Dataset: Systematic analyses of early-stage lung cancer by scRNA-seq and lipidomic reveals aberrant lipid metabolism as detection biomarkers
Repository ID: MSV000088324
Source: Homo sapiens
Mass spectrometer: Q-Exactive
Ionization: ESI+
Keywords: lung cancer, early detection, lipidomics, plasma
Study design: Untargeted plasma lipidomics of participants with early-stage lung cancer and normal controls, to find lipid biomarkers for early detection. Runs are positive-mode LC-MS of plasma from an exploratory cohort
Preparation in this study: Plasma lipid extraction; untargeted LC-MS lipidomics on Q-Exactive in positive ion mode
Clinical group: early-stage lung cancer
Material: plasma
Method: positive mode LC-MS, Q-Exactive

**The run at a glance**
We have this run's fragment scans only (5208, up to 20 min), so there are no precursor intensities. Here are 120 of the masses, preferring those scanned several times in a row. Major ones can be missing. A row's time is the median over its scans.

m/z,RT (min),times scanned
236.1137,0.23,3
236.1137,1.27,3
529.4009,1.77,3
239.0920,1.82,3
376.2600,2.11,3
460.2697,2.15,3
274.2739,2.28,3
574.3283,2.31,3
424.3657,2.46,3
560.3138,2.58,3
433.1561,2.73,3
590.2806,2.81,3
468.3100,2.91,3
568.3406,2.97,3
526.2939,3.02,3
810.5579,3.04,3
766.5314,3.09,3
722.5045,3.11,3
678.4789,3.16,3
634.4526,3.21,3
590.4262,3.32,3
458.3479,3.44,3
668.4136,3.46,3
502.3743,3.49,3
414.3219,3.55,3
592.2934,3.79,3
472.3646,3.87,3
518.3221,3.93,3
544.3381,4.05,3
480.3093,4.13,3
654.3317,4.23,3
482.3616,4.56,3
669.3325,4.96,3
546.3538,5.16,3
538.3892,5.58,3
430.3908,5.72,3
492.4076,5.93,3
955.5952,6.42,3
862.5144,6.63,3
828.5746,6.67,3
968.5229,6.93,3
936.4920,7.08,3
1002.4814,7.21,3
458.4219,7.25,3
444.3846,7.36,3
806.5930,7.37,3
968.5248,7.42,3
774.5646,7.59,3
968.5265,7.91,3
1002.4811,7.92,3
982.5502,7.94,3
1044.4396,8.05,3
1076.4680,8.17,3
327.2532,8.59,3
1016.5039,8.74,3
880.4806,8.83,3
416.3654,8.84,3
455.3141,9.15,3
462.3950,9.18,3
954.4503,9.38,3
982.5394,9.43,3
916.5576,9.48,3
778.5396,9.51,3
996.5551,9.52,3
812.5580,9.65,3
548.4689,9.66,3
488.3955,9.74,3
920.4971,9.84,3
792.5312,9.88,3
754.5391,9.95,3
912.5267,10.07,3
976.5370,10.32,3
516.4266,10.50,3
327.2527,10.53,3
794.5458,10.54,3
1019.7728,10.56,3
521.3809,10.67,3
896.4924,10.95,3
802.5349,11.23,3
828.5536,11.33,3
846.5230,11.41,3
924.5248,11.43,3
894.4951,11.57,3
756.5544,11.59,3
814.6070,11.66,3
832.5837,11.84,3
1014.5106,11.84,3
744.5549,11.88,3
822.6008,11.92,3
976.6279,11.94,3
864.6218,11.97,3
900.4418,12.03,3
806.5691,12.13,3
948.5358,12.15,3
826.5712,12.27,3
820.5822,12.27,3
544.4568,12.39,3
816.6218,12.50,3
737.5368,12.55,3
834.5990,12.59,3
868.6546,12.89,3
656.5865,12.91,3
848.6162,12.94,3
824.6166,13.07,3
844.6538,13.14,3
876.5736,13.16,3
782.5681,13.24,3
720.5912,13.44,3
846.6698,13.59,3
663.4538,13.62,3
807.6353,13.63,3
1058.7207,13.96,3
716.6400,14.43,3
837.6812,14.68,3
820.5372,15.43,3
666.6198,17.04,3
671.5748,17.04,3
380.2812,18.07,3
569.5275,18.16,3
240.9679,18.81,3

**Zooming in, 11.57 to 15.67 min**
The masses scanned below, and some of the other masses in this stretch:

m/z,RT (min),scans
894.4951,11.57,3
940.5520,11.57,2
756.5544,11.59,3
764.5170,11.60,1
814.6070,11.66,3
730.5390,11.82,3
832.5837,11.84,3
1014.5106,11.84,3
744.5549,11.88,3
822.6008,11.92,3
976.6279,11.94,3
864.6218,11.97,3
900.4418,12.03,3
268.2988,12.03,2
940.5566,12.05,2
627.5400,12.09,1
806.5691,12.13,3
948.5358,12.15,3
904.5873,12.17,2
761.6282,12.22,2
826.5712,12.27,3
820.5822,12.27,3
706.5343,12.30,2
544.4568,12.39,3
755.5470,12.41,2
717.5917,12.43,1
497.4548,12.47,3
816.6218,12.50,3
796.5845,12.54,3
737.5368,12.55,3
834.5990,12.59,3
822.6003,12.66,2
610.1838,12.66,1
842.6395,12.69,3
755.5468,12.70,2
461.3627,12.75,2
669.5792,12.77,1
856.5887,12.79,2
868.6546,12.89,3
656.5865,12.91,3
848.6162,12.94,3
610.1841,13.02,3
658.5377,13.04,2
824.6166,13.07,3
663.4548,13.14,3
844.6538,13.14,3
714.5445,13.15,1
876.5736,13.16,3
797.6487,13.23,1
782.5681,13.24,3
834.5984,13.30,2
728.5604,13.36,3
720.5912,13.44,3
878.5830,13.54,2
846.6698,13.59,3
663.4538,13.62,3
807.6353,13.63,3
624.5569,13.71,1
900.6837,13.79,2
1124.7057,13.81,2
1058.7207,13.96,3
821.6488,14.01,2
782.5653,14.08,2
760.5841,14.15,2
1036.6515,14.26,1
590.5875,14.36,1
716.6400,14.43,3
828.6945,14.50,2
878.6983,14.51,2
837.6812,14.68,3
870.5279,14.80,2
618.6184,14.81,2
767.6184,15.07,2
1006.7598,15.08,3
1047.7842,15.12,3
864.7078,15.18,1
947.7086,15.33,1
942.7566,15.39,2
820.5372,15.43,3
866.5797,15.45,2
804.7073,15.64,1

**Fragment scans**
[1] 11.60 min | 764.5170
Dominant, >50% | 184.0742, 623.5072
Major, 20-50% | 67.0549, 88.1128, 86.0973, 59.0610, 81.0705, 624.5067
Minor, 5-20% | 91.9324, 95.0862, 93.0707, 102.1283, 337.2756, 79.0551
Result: Likely formula C43H74NO8P ([M+H]+, ion C43H75NO8P+). Confidence 0.95. Class: Glycerophospholipids.
Annotated peaks:
67.0549: C5H7+
79.0551: C6H7+
81.0705: C6H9+
86.0973: C5H12N+
88.1128: C5H14N+
93.0707: C7H9+
95.0862: C7H11+
102.1283: C6H16N+
184.0742: C5H15NO4P+
337.2756: C21H37O3+
623.5072: C41H67O4+

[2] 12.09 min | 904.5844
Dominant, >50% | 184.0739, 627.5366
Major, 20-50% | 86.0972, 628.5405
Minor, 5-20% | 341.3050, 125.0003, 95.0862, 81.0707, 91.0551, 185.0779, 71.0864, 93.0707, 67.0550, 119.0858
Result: Ion formula probably C47H87NO13P+. Confidence 0.72.
Annotated peaks:
67.0550: C5H7+
71.0864: C5H11+
81.0707: C6H9+
86.0972: C5H12N+
91.0551: C7H7+
93.0707: C7H9+
95.0862: C7H11+
119.0858: C9H11+
125.0003: C2H6O4P+
184.0739: C5H15NO4P+
341.3050: C21H41O3+
627.5366: C41H71O4+

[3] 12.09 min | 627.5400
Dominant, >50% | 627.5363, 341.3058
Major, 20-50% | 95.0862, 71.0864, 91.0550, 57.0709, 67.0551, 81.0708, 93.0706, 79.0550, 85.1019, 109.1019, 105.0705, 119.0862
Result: Ion formula probably C41H71O4+. Confidence 0.51.
Annotated peaks:
57.0709: C4H9+
67.0551: C5H7+
71.0864: C5H11+
79.0550: C6H7+
81.0708: C6H9+
85.1019: C6H13+
91.0550: C7H7+
93.0706: C7H9+
95.0862: C7H11+
105.0705: C8H9+
109.1019: C8H13+
119.0862: C9H11+
341.3058: C21H41O3+
627.5363: precursor

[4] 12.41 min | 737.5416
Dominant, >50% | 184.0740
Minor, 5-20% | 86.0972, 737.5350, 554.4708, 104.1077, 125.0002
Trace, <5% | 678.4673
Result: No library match. No confident formula. Low-mass fragments fit 104.1077 C5H14NO+, 86.0972 C5H12N+.

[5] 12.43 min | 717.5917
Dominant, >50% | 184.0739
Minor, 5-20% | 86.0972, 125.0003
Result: sphingomyelin; SM 35:1;O2; C40H81N2O6P; [M+H]+.
Annotated peaks:
86.0972: C5H12N+
125.0003: C2H6O4P+
184.0739: C5H15NO4P+

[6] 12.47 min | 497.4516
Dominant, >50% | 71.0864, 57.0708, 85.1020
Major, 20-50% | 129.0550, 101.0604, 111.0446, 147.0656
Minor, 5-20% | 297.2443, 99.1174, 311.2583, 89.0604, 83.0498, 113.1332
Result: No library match. No confident formula. Low-mass fragments fit 113.1332 C8H17+, 99.1174 C7H15+, 89.0604 C4H9O2+, 85.1020 C6H13+, 71.0864 C5H11+, 57.0708 C4H9+.

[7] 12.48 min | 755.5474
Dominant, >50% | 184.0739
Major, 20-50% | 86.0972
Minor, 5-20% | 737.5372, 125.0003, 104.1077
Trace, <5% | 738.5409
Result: Appears at about the same time as scan 5, and together they fit one molecule, C40H81N2O6P, as [M+H]+ there and [M+K]+ here. Without that clue: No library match. No confident formula. Mass differences fit H2O to 737.5372. Low-mass fragments fit 104.1077 C5H14NO+, 86.0972 C5H12N+.

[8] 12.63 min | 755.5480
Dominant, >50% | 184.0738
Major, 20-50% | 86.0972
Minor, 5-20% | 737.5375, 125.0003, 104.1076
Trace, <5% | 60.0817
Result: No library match. No confident formula. Mass differences fit H2O to 737.5375. Low-mass fragments fit 104.1076 C5H14NO+, 86.0972 C5H12N+.

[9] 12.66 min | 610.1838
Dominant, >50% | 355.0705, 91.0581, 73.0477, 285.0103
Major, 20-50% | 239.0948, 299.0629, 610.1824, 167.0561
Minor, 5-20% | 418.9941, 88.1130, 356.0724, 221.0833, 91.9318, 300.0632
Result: Likely siloxane background ion. Confidence 0.95.

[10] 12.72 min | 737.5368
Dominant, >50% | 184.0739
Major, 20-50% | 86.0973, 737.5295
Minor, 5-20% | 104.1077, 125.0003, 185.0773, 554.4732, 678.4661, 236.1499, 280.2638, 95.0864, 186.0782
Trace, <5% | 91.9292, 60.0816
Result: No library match. No confident formula. Mass differences fit C3H9N to 678.4661. Low-mass fragments fit 104.1077 C5H14NO+, 95.0864 C7H11+, 86.0973 C5H12N+.

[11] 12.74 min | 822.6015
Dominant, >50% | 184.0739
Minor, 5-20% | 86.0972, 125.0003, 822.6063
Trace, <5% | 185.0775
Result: Composition C45H86NNaO8P+; not identified further. Confidence 0.93. Class: Glycerophospholipids. Another ion of the same compound would help confirm this.
Annotated peaks:
86.0972: C5H12N+
822.6063: precursor

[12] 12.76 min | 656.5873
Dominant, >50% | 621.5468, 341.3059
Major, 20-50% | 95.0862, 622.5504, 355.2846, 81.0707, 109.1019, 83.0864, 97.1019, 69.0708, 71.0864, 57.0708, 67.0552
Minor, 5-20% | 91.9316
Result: Ion formula probably C39H78NO6+.
Annotated peaks:
57.0708: C4H9+
67.0552: C5H7+
69.0708: C5H9+
71.0864: C5H11+
81.0707: C6H9+
83.0864: C6H11+
95.0862: C7H11+
97.1019: C7H13+
109.1019: C8H13+
341.3059: C21H41O3+
355.2846: C21H39O4+
621.5468: C39H73O5+ (loss of H2O + NH3)

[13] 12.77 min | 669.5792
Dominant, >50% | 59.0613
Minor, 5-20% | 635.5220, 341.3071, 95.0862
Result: Composition C39H77N2O6+; not identified further. Another ion of the same compound would help confirm this. Confidence 0.95.
Annotated peaks:
59.0613: C2H7N2+
95.0862: C7H11+
341.3071: C21H41O3+

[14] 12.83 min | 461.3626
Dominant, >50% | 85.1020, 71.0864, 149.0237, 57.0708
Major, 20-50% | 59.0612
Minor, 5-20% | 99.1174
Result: [M+H]+ of C29H48O4; a weak lead is CC(C)CCCCCCCCOC(=O)c1ccccc1C(=O)OCCCCCCCC(C)C or something close to it. Confidence 0.51. Class: Benzene and substituted derivatives.
Chance of each structure for C29H48O4 [M+H]+:
CC(C)CCCCCCCCOC(=O)c1ccccc1C(=O)OCCCCCCCC(C)C, p=11%
1-O-decyl 2-O-undecyl benzene-1,2-dicarboxylate, CCCCCCCCCCCOC(=O)c1ccccc1C(=O)OCCCCCCCCCC, p=8%
CC(C)CCCCCCCCCCOC(=O)c1ccccc1C(=O)OCCCCCC(C)C, p=5%
1-O-decyl 2-O-(9-methyldecyl) benzene-1,2-dicarboxylate, CCCCCCCCCCOC(=O)c1ccccc1C(=O)OCCCCCCCCC(C)C, p=4%
2-O-(8-methylnonyl) 1-O-undecyl benzene-1,2-dicarboxylate, CCCCCCCCCCCOC(=O)c1ccccc1C(=O)OCCCCCCCC(C)C, p=3%
none of these, p=69%
Annotated peaks:
57.0708: C4H9+
71.0864: C5H11+
85.1020: C6H13+
99.1174: C7H15+
149.0237: C8H5O3+

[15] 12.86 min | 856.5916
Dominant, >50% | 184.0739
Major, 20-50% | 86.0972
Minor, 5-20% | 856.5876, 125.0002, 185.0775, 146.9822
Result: Probably PC 42:9, C50H82NO8P, as [M+H]+. A better scan would help confirm this. Confidence 0.87.
Annotated peaks:
86.0972: C5H12N+
125.0002: C2H6O4P+
184.0739: C5H15NO4P+
856.5876: precursor

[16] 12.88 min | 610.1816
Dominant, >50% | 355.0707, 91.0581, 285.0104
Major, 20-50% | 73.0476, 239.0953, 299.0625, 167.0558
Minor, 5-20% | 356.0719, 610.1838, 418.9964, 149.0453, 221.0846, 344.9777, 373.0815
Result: Likely siloxane background ion. Confidence 0.95.

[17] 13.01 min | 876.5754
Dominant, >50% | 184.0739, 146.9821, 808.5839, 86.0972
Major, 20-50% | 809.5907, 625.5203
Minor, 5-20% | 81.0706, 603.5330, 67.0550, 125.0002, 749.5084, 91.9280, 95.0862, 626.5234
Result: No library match. No confident formula. Low-mass fragments fit 95.0862 C7H11+, 86.0972 C5H12N+, 81.0706 C6H9+, 67.0550 C5H7+.

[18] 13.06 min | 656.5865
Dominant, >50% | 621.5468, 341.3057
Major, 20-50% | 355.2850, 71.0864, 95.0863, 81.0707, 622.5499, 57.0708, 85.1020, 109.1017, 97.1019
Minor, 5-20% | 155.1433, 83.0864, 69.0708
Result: Ion formula probably C39H78NO6+.
Annotated peaks:
57.0708: C4H9+
69.0708: C5H9+
71.0864: C5H11+
81.0707: C6H9+
83.0864: C6H11+
85.1020: C6H13+
95.0863: C7H11+
97.1019: C7H13+
109.1017: C8H13+
155.1433: C10H19O+
341.3057: C21H41O3+
355.2850: C21H39O4+
621.5468: C39H73O5+ (loss of H2O + NH3)

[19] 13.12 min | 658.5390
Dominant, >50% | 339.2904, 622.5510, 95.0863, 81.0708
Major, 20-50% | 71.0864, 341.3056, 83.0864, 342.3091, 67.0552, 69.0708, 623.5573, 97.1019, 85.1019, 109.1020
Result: Ion formula probably C41H72NO5+.
Annotated peaks:
67.0552: C5H7+
69.0708: C5H9+
71.0864: C5H11+
81.0708: C6H9+
83.0864: C6H11+
85.1019: C6H13+
95.0863: C7H11+
97.1019: C7H13+
109.1020: C8H13+
339.2904: C21H39O3+
341.3056: C21H41O3+

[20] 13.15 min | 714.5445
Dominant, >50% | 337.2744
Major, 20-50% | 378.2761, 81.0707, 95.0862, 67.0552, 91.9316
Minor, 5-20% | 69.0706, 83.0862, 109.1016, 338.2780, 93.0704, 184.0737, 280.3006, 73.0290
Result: Composition C40H77NO7P+; not identified further. Confidence 0.98. Class: Glycerophospholipids.
Annotated peaks:
67.0552: C5H7+
69.0706: C5H9+
73.0290: C3H5O2+
81.0707: C6H9+
83.0862: C6H11+
93.0704: C7H9+
95.0862: C7H11+
109.1016: C8H13+
184.0737: C5H15NO4P+
280.3006: C19H38N+
337.2744: C21H37O3+
378.2761: C23H38O4+•

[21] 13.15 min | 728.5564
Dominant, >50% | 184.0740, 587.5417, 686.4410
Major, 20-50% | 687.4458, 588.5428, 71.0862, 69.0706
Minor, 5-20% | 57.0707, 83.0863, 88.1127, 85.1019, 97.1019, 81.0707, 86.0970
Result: Ion formula probably C41H79NO7P+. A better scan would help confirm this. Confidence 0.70.
Annotated peaks:
57.0707: C4H9+
69.0706: C5H9+
71.0862: C5H11+
81.0707: C6H9+
83.0863: C6H11+
85.1019: C6H13+
86.0970: C5H12N+
88.1127: C5H14N+
97.1019: C7H13+
184.0740: C5H15NO4P+
587.5417: C39H71O3+

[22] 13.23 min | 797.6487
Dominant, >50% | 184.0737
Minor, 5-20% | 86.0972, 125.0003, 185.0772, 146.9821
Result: [M+H]+ of SM 41:3;O2, C46H89N2O6P. Confidence 0.98.
Annotated peaks:
86.0972: C5H12N+
125.0003: C2H6O4P+
184.0737: C5H15NO4P+

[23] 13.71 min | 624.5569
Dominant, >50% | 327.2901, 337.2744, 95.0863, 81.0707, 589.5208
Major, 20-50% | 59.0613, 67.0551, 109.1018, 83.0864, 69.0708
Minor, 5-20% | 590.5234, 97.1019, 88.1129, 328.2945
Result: Composition C38H74NO5+; not identified further. Confidence 1.00. Class: Glycerolipids.
Annotated peaks:
67.0551: C5H7+
69.0708: C5H9+
81.0707: C6H9+
83.0864: C6H11+
95.0863: C7H11+
97.1019: C7H13+
109.1018: C8H13+
327.2901: C20H39O3+
337.2744: C21H37O3+
589.5208: C38H69O4+ (loss of H2O + NH3)

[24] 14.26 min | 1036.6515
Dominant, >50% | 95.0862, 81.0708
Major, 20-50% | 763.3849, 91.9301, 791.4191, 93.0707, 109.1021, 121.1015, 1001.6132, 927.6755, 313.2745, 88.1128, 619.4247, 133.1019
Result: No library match. No confident formula. Low-mass fragments fit 133.1019 C10H13+, 121.1015 C9H13+, 109.1021 C8H13+, 95.0862 C7H11+, 93.0707 C7H9+, 88.1128 C5H14N+, 81.0708 C6H9+.

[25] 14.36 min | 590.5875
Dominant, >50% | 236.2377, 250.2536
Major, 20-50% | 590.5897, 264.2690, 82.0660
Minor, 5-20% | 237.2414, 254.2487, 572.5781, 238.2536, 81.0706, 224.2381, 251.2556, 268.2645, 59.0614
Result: Composition C39H76NO2+; not identified further. Confidence 0.98. Class: Sphingolipids.
Annotated peaks:
81.0706: C6H9+
82.0660: C5H8N+
224.2381: C15H30N+
236.2377: C16H30N+
238.2536: C16H32N+
250.2536: C17H32N+
254.2487: C16H32NO+
264.2690: C18H34N+
268.2645: C17H34NO+
572.5781: C39H74NO+ (loss of H2O)
590.5897: precursor

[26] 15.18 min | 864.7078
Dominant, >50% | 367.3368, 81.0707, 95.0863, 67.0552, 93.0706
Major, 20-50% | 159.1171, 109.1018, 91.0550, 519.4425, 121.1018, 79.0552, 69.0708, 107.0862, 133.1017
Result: Composition C55H94NO6+; not identified further. Confidence 0.98. Class: Glycerolipids.
Annotated peaks:
67.0552: C5H7+
69.0708: C5H9+
79.0552: C6H7+
81.0707: C6H9+
91.0550: C7H7+
93.0706: C7H9+
95.0863: C7H11+
107.0862: C8H11+
109.1018: C8H13+
121.1018: C9H13+
133.1017: C10H13+
159.1171: C12H15+
367.3368: C27H43+
519.4425: C33H59O4+

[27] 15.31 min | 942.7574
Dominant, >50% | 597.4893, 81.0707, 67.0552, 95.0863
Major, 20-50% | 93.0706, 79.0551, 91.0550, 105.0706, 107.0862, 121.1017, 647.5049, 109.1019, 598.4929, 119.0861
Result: triacylglycerol; TG 58:11; C61H96O6; [M+NH4]+.
Annotated peaks:
67.0552: C5H7+
79.0551: C6H7+
81.0707: C6H9+
91.0550: C7H7+
93.0706: C7H9+
95.0863: C7H11+
105.0706: C8H9+
107.0862: C8H11+
109.1019: C8H13+
119.0861: C9H11+
121.1017: C9H13+
597.4893: C39H65O4+
647.5049: C43H67O4+

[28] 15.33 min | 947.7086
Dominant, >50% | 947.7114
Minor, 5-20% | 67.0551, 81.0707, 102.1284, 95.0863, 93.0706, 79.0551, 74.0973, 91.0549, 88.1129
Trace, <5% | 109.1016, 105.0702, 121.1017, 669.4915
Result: Elutes with scan 27, and the two masses fit one molecule, C61H96O6, as [M+NH4]+ there and [M+Na]+ here. So this ion is probably C61H96NaO6+.
Annotated peaks:
67.0551: C5H7+
79.0551: C6H7+
81.0707: C6H9+
91.0549: C7H7+
93.0706: C7H9+
95.0863: C7H11+
105.0702: C8H9+
109.1016: C8H13+
121.1017: C9H13+
947.7114: precursor

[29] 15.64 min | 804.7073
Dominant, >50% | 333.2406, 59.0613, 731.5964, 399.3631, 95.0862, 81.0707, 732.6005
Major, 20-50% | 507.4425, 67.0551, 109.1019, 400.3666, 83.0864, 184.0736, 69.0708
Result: Lipid: TG 47:3 (C50H90O6, [M+NH4]+).
Annotated peaks:
67.0551: C5H7+
69.0708: C5H9+
81.0707: C6H9+
83.0864: C6H11+
95.0862: C7H11+
109.1019: C8H13+
399.3631: C28H47O+
507.4425: C32H59O4+

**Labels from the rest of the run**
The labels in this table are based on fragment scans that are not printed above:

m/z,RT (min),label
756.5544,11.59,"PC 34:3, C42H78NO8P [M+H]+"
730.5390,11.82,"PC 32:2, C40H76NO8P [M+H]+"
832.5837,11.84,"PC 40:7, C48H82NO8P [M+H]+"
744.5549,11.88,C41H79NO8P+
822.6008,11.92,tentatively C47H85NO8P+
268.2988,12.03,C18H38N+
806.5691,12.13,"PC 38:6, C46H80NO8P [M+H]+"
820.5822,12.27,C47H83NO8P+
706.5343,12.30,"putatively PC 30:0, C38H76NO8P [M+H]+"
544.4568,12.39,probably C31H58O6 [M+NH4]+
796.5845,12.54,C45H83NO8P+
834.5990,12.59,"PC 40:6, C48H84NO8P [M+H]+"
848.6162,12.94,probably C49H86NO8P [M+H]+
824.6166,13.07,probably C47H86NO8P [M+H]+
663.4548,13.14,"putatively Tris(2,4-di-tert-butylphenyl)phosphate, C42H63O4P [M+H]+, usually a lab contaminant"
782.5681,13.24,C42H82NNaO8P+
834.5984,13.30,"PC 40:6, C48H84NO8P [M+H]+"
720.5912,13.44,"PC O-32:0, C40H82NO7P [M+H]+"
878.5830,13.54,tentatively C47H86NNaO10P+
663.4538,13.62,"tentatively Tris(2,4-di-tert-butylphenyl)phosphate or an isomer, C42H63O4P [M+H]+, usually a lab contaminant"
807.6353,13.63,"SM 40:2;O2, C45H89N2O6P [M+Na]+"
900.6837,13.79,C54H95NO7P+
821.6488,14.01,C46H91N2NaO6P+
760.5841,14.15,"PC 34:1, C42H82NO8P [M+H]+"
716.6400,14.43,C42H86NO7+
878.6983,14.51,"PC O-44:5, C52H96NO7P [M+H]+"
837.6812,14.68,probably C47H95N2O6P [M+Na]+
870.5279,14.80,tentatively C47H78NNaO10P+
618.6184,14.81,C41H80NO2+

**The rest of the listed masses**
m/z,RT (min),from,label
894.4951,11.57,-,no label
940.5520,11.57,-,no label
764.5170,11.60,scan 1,probably C43H74NO8P [M+H]+
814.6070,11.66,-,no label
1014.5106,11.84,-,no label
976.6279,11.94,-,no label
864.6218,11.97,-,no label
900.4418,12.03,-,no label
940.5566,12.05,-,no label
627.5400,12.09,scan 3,tentatively C41H71O4+
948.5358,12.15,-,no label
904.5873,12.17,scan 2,tentatively C47H87NO13P+
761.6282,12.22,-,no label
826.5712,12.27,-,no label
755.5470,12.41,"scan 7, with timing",probably [M+K]+ of the molecule that gives 717.5917 (SM 35:1;O2)
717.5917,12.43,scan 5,"SM 35:1;O2, C40H81N2O6P [M+H]+"
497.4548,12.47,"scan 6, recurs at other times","no label (perhaps background, or a peak's tail)"
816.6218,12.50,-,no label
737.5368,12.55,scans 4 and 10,no label
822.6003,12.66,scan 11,probably C45H86NNaO8P+
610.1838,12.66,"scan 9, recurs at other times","probably a siloxane background ion (perhaps background, or a peak's tail)"
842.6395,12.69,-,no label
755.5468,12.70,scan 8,no label
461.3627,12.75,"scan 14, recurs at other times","tentatively CC(C)CCCCCCCCOC(=O)c1ccccc1C(=O)OCCCCCCCC(C)C or an isomer, C29H48O4 [M+H]+, usually a lab contaminant (perhaps background, or a peak's tail)"
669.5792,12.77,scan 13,probably C39H77N2O6+
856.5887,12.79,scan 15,"likely PC 42:9, C50H82NO8P [M+H]+"
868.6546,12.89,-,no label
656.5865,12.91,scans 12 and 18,tentatively C39H78NO6+
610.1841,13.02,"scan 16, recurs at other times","probably a siloxane background ion (perhaps background, or a peak's tail)"
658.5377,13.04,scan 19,tentatively C41H72NO5+
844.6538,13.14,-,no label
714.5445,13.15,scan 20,C40H77NO7P+
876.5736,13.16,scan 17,no label
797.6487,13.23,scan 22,"SM 41:3;O2, C46H89N2O6P [M+H]+"
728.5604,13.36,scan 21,tentatively C41H79NO7P+
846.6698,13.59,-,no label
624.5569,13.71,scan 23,C38H74NO5+
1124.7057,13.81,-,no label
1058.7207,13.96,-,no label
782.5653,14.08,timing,probably [M+Na]+ of the molecule that gives 760.5841 (PC 34:1)
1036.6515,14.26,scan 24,no label
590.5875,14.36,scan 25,C39H76NO2+
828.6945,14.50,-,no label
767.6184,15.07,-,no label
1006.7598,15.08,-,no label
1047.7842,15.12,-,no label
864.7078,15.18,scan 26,C55H94NO6+
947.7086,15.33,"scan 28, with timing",probably [M+Na]+ of the molecule that gives 942.7566 (TG 58:11)
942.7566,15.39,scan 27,"TG 58:11, C61H96O6 [M+NH4]+"
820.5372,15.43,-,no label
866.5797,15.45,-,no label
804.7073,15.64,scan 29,"TG 47:3, C50H90O6 [M+NH4]+"

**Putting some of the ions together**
- At 12.43 min, 2 masses probably come from one molecule, SM 35:1;O2 (C40H81N2O6P): 717.5917 [M+H]+ and 755.5470 [M+K]+.
- At 14.15 min, 2 masses probably come from one molecule, PC 34:1 (C42H82NO8P): 760.5841 [M+H]+ and 782.5653 [M+Na]+.
- At 15.39 min, 2 masses probably come from one molecule, TG 58:11 (C61H96O6): 942.7566 [M+NH4]+ and 947.7086 [M+Na]+.